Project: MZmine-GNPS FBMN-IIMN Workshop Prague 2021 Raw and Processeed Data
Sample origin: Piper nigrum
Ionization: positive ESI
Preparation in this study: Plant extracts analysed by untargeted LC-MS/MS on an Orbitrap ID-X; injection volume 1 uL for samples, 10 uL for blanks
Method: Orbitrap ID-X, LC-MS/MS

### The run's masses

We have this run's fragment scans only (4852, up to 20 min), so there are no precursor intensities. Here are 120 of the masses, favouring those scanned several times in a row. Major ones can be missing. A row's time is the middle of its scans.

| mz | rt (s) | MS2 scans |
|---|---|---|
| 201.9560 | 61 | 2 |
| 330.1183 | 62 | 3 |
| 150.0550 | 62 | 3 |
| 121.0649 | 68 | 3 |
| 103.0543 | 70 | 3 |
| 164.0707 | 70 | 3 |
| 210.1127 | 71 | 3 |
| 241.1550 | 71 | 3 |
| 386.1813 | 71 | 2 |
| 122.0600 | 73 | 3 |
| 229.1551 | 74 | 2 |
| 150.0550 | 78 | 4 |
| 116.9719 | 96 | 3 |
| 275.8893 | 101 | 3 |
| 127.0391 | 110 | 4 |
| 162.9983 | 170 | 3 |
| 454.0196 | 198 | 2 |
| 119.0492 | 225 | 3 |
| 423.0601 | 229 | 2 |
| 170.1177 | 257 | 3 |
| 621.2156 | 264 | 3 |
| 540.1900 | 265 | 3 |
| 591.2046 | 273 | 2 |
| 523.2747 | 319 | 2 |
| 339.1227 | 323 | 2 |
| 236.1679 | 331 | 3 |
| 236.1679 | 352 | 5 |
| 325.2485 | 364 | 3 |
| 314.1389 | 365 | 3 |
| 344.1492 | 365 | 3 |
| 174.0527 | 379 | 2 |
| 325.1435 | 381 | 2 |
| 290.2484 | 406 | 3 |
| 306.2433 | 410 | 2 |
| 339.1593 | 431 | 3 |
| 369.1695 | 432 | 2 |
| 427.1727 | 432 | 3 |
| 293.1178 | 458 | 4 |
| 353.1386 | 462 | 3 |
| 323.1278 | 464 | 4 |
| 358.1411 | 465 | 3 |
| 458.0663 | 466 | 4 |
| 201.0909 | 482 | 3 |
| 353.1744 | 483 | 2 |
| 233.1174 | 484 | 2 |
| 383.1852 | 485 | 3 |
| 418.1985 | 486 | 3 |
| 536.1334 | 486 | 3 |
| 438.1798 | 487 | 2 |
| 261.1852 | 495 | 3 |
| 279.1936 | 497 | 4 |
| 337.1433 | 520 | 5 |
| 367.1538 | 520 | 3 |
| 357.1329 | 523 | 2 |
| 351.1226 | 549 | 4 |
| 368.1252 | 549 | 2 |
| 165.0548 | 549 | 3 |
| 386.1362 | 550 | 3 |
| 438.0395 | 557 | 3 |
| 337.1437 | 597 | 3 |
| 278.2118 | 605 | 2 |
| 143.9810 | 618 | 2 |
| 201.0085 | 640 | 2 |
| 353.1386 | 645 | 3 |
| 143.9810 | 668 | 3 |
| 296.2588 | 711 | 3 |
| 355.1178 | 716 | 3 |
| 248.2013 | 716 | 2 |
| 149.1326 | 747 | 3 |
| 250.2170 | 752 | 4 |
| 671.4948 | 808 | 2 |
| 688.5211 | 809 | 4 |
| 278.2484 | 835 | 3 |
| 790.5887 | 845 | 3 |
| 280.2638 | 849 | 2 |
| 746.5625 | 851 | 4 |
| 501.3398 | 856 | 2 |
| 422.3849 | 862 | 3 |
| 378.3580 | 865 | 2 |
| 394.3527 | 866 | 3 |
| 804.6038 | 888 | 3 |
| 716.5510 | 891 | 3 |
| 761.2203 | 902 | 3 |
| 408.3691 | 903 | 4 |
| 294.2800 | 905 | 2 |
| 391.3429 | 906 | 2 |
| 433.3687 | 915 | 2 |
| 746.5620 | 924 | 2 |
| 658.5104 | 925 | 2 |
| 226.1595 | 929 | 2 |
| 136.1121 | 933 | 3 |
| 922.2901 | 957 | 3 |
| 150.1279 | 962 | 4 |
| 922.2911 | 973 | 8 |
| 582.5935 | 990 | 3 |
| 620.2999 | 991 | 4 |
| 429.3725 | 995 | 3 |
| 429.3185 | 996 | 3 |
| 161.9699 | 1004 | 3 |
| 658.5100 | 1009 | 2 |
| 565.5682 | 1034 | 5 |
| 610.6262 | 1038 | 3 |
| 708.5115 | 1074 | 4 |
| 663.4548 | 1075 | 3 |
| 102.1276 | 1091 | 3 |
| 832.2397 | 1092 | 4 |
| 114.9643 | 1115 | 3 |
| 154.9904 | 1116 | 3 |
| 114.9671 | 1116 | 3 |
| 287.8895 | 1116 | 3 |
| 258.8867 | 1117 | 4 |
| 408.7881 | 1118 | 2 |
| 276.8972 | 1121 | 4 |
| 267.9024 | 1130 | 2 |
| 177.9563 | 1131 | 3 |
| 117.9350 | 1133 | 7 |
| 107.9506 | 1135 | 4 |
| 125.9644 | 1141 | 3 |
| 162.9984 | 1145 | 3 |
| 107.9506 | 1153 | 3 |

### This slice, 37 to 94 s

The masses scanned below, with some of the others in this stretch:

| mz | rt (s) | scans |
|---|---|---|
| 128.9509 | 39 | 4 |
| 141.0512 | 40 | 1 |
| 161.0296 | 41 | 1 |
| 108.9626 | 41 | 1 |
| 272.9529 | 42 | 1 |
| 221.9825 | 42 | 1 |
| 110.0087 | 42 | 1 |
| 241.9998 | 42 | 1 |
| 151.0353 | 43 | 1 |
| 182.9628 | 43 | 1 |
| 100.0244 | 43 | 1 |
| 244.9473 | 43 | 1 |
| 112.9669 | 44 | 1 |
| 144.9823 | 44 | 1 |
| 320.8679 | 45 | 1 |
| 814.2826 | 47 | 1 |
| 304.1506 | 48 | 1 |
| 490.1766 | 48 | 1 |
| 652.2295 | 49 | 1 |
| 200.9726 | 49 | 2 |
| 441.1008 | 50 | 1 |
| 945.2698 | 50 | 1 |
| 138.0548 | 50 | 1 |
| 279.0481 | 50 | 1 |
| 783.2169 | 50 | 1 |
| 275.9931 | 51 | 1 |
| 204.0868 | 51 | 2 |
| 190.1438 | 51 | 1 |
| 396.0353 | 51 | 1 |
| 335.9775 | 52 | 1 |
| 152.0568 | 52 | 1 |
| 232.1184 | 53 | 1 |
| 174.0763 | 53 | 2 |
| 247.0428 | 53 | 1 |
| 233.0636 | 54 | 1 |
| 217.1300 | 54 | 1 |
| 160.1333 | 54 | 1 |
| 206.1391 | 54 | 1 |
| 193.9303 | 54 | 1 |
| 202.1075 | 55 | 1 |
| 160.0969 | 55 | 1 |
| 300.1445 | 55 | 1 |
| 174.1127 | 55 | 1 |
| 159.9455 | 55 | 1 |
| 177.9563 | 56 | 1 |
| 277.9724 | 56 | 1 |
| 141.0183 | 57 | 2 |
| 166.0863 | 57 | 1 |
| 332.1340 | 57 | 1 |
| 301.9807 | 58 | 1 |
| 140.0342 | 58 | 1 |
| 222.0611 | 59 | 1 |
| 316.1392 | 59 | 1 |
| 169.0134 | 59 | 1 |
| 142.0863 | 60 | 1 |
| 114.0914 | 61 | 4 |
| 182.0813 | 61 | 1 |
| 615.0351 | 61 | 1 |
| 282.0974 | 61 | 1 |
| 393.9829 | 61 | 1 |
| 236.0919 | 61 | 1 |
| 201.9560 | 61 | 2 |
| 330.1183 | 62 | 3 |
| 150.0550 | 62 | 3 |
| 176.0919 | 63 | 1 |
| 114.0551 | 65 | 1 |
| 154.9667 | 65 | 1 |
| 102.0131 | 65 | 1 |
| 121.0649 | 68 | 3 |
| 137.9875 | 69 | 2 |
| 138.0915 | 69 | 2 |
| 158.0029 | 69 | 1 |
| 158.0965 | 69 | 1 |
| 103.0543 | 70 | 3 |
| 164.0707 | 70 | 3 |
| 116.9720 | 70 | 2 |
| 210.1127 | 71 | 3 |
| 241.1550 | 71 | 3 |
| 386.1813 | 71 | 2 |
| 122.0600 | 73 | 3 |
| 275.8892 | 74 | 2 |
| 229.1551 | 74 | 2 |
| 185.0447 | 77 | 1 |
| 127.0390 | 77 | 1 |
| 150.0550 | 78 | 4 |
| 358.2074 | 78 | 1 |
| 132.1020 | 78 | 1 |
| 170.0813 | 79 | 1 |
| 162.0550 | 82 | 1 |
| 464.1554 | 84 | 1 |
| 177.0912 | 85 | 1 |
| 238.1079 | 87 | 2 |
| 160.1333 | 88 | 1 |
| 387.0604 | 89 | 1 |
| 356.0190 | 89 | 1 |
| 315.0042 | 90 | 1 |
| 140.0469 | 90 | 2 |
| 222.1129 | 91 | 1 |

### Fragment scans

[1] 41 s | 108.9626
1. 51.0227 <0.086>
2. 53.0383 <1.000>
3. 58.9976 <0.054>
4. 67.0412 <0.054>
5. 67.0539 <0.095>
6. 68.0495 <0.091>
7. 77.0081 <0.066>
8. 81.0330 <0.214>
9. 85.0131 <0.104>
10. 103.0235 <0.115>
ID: No formula scored well. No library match.

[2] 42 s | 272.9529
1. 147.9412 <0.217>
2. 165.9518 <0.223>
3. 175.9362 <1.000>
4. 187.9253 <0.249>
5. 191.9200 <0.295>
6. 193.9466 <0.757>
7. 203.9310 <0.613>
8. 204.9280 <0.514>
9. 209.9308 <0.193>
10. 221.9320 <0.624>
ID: Tentative composition C6H7N2NaO3PS2+.
Peak assignments: 209.9308 C3H3N2O3PS2+•; 221.9320 C4H3N2O3PS2+•

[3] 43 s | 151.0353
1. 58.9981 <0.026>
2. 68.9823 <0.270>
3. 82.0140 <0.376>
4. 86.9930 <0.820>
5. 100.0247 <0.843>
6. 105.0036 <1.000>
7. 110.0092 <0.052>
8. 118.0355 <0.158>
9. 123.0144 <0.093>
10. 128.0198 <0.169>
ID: Likely magnesium adduct ion: MgC5H7N2O2+.

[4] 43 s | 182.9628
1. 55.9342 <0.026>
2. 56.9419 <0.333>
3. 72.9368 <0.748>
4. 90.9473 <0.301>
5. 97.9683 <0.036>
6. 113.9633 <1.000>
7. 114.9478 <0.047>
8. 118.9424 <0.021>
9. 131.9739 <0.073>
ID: Likely inorganic or metal-containing ion.

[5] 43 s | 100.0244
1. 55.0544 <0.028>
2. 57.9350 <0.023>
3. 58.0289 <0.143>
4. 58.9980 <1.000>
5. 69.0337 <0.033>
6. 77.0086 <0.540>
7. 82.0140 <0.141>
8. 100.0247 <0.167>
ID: Likely magnesium adduct ion: MgC2H6NO2+. A better scan would help confirm this.

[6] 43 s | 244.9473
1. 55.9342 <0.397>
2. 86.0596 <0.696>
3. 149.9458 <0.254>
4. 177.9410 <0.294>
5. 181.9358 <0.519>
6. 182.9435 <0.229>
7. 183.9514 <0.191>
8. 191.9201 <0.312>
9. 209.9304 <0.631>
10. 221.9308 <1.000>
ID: Likely inorganic or metal-containing ion.

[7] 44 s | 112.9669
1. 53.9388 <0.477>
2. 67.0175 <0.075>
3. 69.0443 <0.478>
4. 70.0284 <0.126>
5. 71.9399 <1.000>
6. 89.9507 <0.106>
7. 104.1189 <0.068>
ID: No formula scored well. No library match.

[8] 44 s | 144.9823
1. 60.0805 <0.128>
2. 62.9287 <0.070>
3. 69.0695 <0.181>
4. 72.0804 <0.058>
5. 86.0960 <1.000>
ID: No formula scored well. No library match.

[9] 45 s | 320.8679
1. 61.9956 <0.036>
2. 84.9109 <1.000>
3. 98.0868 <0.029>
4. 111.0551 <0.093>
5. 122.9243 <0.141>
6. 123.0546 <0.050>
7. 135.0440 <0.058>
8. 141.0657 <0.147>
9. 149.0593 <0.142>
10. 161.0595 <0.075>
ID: Small ions: 111.0551 C5H7N2O+. No formula scored well. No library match.

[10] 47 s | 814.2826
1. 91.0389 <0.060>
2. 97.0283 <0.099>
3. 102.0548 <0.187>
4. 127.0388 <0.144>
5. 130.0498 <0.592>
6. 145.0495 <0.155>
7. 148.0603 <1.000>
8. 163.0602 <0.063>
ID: Small ions: 130.0498 C5H8NO3+, 127.0388 C6H7O3+, 102.0548 C4H8NO2+, 97.0283 C5H5O2+, 91.0389 C3H7O3+. No formula scored well. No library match.

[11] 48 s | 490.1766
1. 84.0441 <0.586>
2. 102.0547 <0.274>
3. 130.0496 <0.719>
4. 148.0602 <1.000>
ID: Likely magnesium adduct ion: MgC17H30N4O11+.

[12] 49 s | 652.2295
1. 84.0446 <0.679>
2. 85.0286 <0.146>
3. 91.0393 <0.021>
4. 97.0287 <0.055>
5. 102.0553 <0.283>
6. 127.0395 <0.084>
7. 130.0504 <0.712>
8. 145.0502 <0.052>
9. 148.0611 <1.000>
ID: Small ions: 148.0611 C6H6N5+, 145.0502 C7H5N4+, 102.0553 C4H8NO2+, 97.0287 C5H5O2+, 85.0286 C4H5O2+, 84.0446 C4H6NO+. No formula scored well. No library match.

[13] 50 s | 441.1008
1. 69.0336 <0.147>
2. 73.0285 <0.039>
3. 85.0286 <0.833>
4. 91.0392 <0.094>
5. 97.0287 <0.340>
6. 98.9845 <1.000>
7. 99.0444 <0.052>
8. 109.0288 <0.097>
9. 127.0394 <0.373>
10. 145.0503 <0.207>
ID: Ion C12H26O15P+, likely [M+H]+ of C12H25O15P; structure open.
Peak assignments: 69.0336 C4H5O+; 85.0286 C4H5O2+; 91.0392 C3H7O3+; 97.0287 C5H5O2+; 98.9845 H4O4P+; 99.0444 C5H7O2+; 109.0288 C6H5O2+; 127.0394 C6H7O3+

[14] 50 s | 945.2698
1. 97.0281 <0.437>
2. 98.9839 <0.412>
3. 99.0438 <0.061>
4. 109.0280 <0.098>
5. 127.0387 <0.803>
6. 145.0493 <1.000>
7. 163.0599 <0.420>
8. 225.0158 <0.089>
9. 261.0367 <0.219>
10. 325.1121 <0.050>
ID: Small ions: 145.0493 C6H9O4+, 127.0387 C6H7O3+, 109.0280 C6H5O2+, 99.0438 C5H7O2+, 97.0281 C5H5O2+. No formula scored well. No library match.

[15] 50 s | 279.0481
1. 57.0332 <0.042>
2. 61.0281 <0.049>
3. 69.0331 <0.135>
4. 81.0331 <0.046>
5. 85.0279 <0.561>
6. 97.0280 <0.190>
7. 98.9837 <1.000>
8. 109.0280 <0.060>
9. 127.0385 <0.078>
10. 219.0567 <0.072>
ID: Tentatively O=P(O)(O)OC(O)C(O)C(O)C(O)C(O)CO (C6H15O10P, [M+H]+). Class: Organic phosphoric acids and derivatives.
Peak assignments: 57.0332 C3H5O+; 61.0281 C2H5O2+; 69.0331 C4H5O+; 81.0331 C5H5O+; 85.0279 C4H5O2+; 97.0280 C5H5O2+; 98.9837 H4O4P+; 109.0280 C6H5O2+; 127.0385 C6H7O3+
Structure candidates for C6H15O10P [M+H]+, most likely first: O=P(O)(O)OC(O)C(O)C(O)C(O)C(O)CO (0.54); not listed (0.46)

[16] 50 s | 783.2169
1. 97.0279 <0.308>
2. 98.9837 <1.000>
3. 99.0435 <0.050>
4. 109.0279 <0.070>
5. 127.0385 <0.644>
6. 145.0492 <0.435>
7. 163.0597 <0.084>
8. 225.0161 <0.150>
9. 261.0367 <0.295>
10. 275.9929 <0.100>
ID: Small ions: 163.0597 C6H11O5+, 145.0492 C6H9O4+, 127.0385 C6H7O3+, 109.0279 C6H5O2+, 97.0279 C5H5O2+. No formula scored well. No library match.

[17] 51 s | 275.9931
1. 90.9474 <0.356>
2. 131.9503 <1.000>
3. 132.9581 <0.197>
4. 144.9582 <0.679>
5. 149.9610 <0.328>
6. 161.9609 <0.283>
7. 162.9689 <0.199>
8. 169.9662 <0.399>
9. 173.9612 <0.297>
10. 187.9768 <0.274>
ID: Likely inorganic or metal-containing ion.

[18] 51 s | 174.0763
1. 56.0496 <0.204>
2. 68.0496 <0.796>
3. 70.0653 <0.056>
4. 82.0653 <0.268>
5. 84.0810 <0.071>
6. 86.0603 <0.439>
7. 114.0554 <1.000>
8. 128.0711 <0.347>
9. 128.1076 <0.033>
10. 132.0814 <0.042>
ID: Ion C7H12NO4+, likely [M+H]+ of C7H11NO4; structure open. Class: Carboxylic acids and derivatives.
Peak assignments: 56.0496 C3H6N+; 68.0496 C4H6N+; 70.0653 C4H8N+; 82.0653 C5H8N+ (loss of C2H4O4); 84.0810 C5H10N+ (loss of C2H2O4); 86.0603 C4H8NO+ (loss of C3H4O3); 114.0554 C5H8NO2+ (loss of C2H4O2); 128.0711 C6H10NO2+ (loss of CH2O2)
Structure candidates for C7H11NO4 [M+H]+, most likely first: 5-carboxymethylproline, O=C(O)CC1CCC(C(=O)O)N1 (0.15); 2-(prop-2-enylamino)butanedioic acid, C=CCNC(CC(=O)O)C(=O)O (0.05); 2-(ethylideneamino)pentanedioic acid, CC=NC(CCC(=O)O)C(=O)O (0.04); not listed (0.76)

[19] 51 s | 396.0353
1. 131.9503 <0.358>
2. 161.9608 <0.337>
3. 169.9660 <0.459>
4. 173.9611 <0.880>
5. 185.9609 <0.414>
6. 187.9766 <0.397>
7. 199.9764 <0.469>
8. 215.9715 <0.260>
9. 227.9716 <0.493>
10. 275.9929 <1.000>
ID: Likely inorganic or metal-containing ion.

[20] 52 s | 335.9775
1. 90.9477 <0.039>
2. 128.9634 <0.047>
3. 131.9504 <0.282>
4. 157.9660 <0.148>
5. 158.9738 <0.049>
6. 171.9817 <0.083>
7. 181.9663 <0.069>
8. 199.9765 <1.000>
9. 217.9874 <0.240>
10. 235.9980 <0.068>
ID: Likely inorganic or metal-containing ion.

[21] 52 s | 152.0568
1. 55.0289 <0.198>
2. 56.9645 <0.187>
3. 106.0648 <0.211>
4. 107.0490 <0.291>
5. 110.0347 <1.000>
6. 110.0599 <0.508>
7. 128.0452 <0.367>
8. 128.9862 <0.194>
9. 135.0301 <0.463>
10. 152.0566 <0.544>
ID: The ion is C5H6N5O+.

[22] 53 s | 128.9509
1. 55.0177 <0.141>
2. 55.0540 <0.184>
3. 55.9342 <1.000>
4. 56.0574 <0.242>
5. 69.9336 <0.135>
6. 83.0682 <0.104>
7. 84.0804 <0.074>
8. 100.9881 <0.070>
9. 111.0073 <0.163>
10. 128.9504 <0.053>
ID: Likely iron adduct ion: FeC2H3NO2+.

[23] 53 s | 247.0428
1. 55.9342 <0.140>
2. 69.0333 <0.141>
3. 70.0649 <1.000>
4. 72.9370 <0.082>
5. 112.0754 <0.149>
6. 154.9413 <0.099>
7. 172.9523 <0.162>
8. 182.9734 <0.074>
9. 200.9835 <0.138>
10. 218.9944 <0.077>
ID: Small ions: 69.0333 C4H5O+. No formula scored well. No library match.

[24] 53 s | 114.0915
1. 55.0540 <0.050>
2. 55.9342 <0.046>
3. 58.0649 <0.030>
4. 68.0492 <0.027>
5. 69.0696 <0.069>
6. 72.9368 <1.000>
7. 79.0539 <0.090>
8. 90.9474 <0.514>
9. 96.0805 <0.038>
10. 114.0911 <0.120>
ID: Tentative composition C6H12NO+. Some main peaks are unassigned, so the spectrum may be mixed.

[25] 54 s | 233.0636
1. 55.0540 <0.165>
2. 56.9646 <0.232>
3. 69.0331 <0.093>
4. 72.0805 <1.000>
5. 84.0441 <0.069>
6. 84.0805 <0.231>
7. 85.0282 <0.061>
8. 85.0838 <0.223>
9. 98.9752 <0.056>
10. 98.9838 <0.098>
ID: Small ions: 85.0282 C4H5O2+, 84.0441 C4H6NO+, 69.0331 C4H5O+, 55.0540 C4H7+. No formula scored well. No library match.

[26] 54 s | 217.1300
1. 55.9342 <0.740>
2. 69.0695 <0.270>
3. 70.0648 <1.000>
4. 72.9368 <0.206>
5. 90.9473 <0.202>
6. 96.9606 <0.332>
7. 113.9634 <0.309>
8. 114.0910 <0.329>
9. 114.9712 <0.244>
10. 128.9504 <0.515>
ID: Tentative composition C8H17N4O3+. This ion alone may not settle the call. Some main peaks are unassigned, so the spectrum may be mixed.

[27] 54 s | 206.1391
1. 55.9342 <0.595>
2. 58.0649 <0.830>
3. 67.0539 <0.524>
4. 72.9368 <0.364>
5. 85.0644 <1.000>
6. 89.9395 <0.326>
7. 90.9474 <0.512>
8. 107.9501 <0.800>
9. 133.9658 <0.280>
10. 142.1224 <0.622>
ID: Tentative composition C9H20NO4+. This ion alone may not settle the call. Some main peaks are unassigned, so the spectrum may be mixed.

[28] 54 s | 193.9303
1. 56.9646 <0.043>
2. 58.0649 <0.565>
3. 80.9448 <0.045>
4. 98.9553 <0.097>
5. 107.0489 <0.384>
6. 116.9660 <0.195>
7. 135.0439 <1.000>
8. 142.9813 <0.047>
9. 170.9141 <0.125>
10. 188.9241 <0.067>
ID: No formula scored well. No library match.

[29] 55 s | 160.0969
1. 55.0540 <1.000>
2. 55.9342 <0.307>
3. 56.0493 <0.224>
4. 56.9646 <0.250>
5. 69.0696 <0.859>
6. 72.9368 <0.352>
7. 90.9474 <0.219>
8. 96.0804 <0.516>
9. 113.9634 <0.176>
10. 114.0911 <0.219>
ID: Ion C7H14NO3+, likely [M+H]+ of C7H13NO3; structure open. Class: Carboxylic acids and derivatives.
Peak assignments: 55.0540 C4H7+; 56.0493 C3H6N+; 69.0696 C5H9+ (loss of C2H5NO3); 96.0804 C6H10N+ (loss of CH2O2 + H2O); 114.0911 C6H12NO+ (loss of CH2O2)

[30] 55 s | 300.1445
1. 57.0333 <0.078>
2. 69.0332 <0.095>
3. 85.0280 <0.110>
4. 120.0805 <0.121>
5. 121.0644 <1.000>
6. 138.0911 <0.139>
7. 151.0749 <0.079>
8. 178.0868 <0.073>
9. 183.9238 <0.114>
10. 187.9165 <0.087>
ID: Ion C14H22NO6+, likely [M+H]+ of C14H21NO6; structure open.
Peak assignments: 57.0333 C3H5O+; 69.0332 C4H5O+; 85.0280 C4H5O2+; 120.0805 C8H10N+; 121.0644 C8H9O+; 138.0911 C8H12NO+; 151.0749 C9H11O2+

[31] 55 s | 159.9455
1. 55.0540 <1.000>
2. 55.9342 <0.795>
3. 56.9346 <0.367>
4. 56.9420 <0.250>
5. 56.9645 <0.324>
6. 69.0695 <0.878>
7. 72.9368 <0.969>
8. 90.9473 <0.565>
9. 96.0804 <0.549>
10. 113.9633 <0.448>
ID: Likely iron adduct ion: FeC3H4O4+.

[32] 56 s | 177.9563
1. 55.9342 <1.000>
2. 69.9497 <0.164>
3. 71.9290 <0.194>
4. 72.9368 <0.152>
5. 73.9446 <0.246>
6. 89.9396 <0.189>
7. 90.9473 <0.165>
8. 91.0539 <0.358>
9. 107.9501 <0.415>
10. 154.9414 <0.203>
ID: Likely inorganic or metal-containing ion.

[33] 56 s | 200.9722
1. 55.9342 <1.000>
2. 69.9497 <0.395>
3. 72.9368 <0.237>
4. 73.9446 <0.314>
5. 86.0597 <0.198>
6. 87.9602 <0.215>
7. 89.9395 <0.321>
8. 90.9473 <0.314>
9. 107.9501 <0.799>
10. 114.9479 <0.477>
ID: Likely inorganic or metal-containing ion.

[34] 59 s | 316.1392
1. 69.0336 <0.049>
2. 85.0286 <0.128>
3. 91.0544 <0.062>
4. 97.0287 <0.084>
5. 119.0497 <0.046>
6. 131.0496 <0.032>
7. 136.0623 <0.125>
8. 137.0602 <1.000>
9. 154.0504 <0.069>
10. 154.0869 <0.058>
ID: The ion is C14H22NO7+. A better scan would help confirm this.
Peak assignments: 69.0336 C4H5O+; 85.0286 C4H5O2+; 91.0544 C7H7+; 97.0287 C5H5O2+; 119.0497 C8H7O+; 137.0602 C8H9O2+

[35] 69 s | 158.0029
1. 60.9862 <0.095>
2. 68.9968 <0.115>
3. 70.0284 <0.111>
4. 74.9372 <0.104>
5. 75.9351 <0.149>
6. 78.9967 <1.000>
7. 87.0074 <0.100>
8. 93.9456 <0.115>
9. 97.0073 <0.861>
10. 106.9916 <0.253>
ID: Small ions: 87.0074 C3H3O3+, 70.0284 C3H4NO+. No formula scored well. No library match.

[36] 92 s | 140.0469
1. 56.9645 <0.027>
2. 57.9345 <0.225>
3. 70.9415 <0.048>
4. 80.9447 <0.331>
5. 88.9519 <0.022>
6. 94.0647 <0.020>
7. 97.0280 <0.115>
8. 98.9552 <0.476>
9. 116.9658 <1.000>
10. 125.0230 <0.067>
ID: Small ions: 125.0230 C6H5O3+, 97.0280 C5H5O2+. No formula scored well. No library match.

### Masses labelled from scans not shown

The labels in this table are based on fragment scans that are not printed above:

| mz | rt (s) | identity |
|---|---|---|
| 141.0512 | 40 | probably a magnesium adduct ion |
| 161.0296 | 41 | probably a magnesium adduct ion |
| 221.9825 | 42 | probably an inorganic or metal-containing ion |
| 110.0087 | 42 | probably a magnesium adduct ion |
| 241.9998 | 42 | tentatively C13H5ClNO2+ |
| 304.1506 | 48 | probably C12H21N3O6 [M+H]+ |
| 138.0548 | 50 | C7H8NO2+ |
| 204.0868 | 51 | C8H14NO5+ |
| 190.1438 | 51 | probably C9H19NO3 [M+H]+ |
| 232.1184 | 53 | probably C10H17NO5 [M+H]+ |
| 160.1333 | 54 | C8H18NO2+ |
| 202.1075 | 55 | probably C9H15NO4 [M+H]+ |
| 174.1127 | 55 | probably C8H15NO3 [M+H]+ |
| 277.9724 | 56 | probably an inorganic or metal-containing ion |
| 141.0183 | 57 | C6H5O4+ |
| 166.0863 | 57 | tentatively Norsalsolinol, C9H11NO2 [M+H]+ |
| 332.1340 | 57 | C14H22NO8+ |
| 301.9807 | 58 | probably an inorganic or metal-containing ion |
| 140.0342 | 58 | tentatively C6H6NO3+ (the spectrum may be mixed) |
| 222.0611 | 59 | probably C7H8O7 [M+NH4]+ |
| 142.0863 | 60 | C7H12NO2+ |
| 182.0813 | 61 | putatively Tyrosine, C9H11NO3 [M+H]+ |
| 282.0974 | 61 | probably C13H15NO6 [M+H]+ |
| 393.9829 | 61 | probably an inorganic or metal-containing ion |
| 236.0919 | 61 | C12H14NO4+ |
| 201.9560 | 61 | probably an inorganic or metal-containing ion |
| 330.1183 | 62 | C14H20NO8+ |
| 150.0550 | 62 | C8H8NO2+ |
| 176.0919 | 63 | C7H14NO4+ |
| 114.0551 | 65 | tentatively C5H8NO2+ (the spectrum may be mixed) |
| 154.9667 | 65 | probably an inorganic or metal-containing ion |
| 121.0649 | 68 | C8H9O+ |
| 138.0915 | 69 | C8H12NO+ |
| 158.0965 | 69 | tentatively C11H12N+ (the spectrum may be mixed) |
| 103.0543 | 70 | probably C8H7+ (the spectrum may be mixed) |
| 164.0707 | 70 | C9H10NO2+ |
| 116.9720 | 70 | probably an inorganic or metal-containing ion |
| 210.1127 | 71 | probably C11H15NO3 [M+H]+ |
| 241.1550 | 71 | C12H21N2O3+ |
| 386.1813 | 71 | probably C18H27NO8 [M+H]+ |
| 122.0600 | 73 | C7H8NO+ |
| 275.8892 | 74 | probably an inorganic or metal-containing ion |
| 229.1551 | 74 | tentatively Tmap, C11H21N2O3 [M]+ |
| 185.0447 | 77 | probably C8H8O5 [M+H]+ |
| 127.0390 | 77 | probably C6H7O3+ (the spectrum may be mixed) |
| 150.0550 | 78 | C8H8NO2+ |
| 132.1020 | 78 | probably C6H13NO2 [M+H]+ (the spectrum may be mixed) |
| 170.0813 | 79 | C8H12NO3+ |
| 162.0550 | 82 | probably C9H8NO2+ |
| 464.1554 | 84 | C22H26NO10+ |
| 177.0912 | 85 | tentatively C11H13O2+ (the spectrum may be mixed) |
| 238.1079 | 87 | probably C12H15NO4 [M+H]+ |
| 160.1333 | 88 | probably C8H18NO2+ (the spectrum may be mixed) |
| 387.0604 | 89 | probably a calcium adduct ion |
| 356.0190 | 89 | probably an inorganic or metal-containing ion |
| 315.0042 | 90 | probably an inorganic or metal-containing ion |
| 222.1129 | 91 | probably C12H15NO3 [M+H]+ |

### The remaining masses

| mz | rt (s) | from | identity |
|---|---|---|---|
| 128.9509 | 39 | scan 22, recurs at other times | probably an iron adduct ion (perhaps background, or a peak's tail) |
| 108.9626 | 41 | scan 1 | not assigned |
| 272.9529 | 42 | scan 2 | tentatively C6H7N2NaO3PS2+ |
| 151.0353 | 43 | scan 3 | probably a magnesium adduct ion |
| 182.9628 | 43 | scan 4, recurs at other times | probably an inorganic or metal-containing ion (perhaps background, or a peak's tail) |
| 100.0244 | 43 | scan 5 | probably a magnesium adduct ion |
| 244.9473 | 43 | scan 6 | probably an inorganic or metal-containing ion |
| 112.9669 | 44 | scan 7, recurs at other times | not assigned (perhaps background, or a peak's tail) |
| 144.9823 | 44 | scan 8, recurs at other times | not assigned (perhaps background, or a peak's tail) |
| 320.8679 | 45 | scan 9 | not assigned |
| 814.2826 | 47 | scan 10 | not assigned |
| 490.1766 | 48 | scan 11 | probably a magnesium adduct ion |
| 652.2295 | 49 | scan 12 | not assigned |
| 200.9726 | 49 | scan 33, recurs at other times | probably an inorganic or metal-containing ion (perhaps background, or a peak's tail) |
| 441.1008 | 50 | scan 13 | probably C12H25O15P [M+H]+ |
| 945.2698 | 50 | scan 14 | not assigned |
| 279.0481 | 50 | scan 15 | tentatively O=P(O)(O)OC(O)C(O)C(O)C(O)C(O)CO, C6H15O10P [M+H]+ |
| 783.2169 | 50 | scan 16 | not assigned |
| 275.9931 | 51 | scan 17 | probably an inorganic or metal-containing ion |
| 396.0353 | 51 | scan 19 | probably an inorganic or metal-containing ion |
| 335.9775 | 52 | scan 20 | probably an inorganic or metal-containing ion |
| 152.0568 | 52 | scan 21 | probably C5H6N5O+ |
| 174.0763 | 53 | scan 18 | probably C7H11NO4 [M+H]+ |
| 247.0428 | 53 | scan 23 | not assigned |
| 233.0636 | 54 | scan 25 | not assigned |
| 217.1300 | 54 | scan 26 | tentatively C8H17N4O3+ (the spectrum may be mixed) |
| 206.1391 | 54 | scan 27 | tentatively C9H20NO4+ (the spectrum may be mixed) |
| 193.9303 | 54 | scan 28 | not assigned |
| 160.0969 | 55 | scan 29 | probably C7H13NO3 [M+H]+ |
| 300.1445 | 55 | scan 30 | probably C14H21NO6 [M+H]+ |
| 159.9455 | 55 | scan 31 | probably an iron adduct ion |
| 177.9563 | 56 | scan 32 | probably an inorganic or metal-containing ion |
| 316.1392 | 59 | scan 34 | probably C14H22NO7+ |
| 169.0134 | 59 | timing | probably [M+H-2H2O]+ of the molecule that gives 222.0611 (C7H8O7) |
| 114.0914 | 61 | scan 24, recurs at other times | tentatively C6H12NO+ (the spectrum may be mixed) (perhaps background, or a peak's tail) |
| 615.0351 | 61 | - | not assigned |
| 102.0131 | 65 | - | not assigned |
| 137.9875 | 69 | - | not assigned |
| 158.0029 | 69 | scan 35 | not assigned |
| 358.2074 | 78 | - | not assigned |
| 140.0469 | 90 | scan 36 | not assigned |

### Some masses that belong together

- At 59 s, 2 masses probably come from one molecule, C7H8O7: 222.0611 [M+NH4]+ and 169.0134 [M+H-2H2O]+.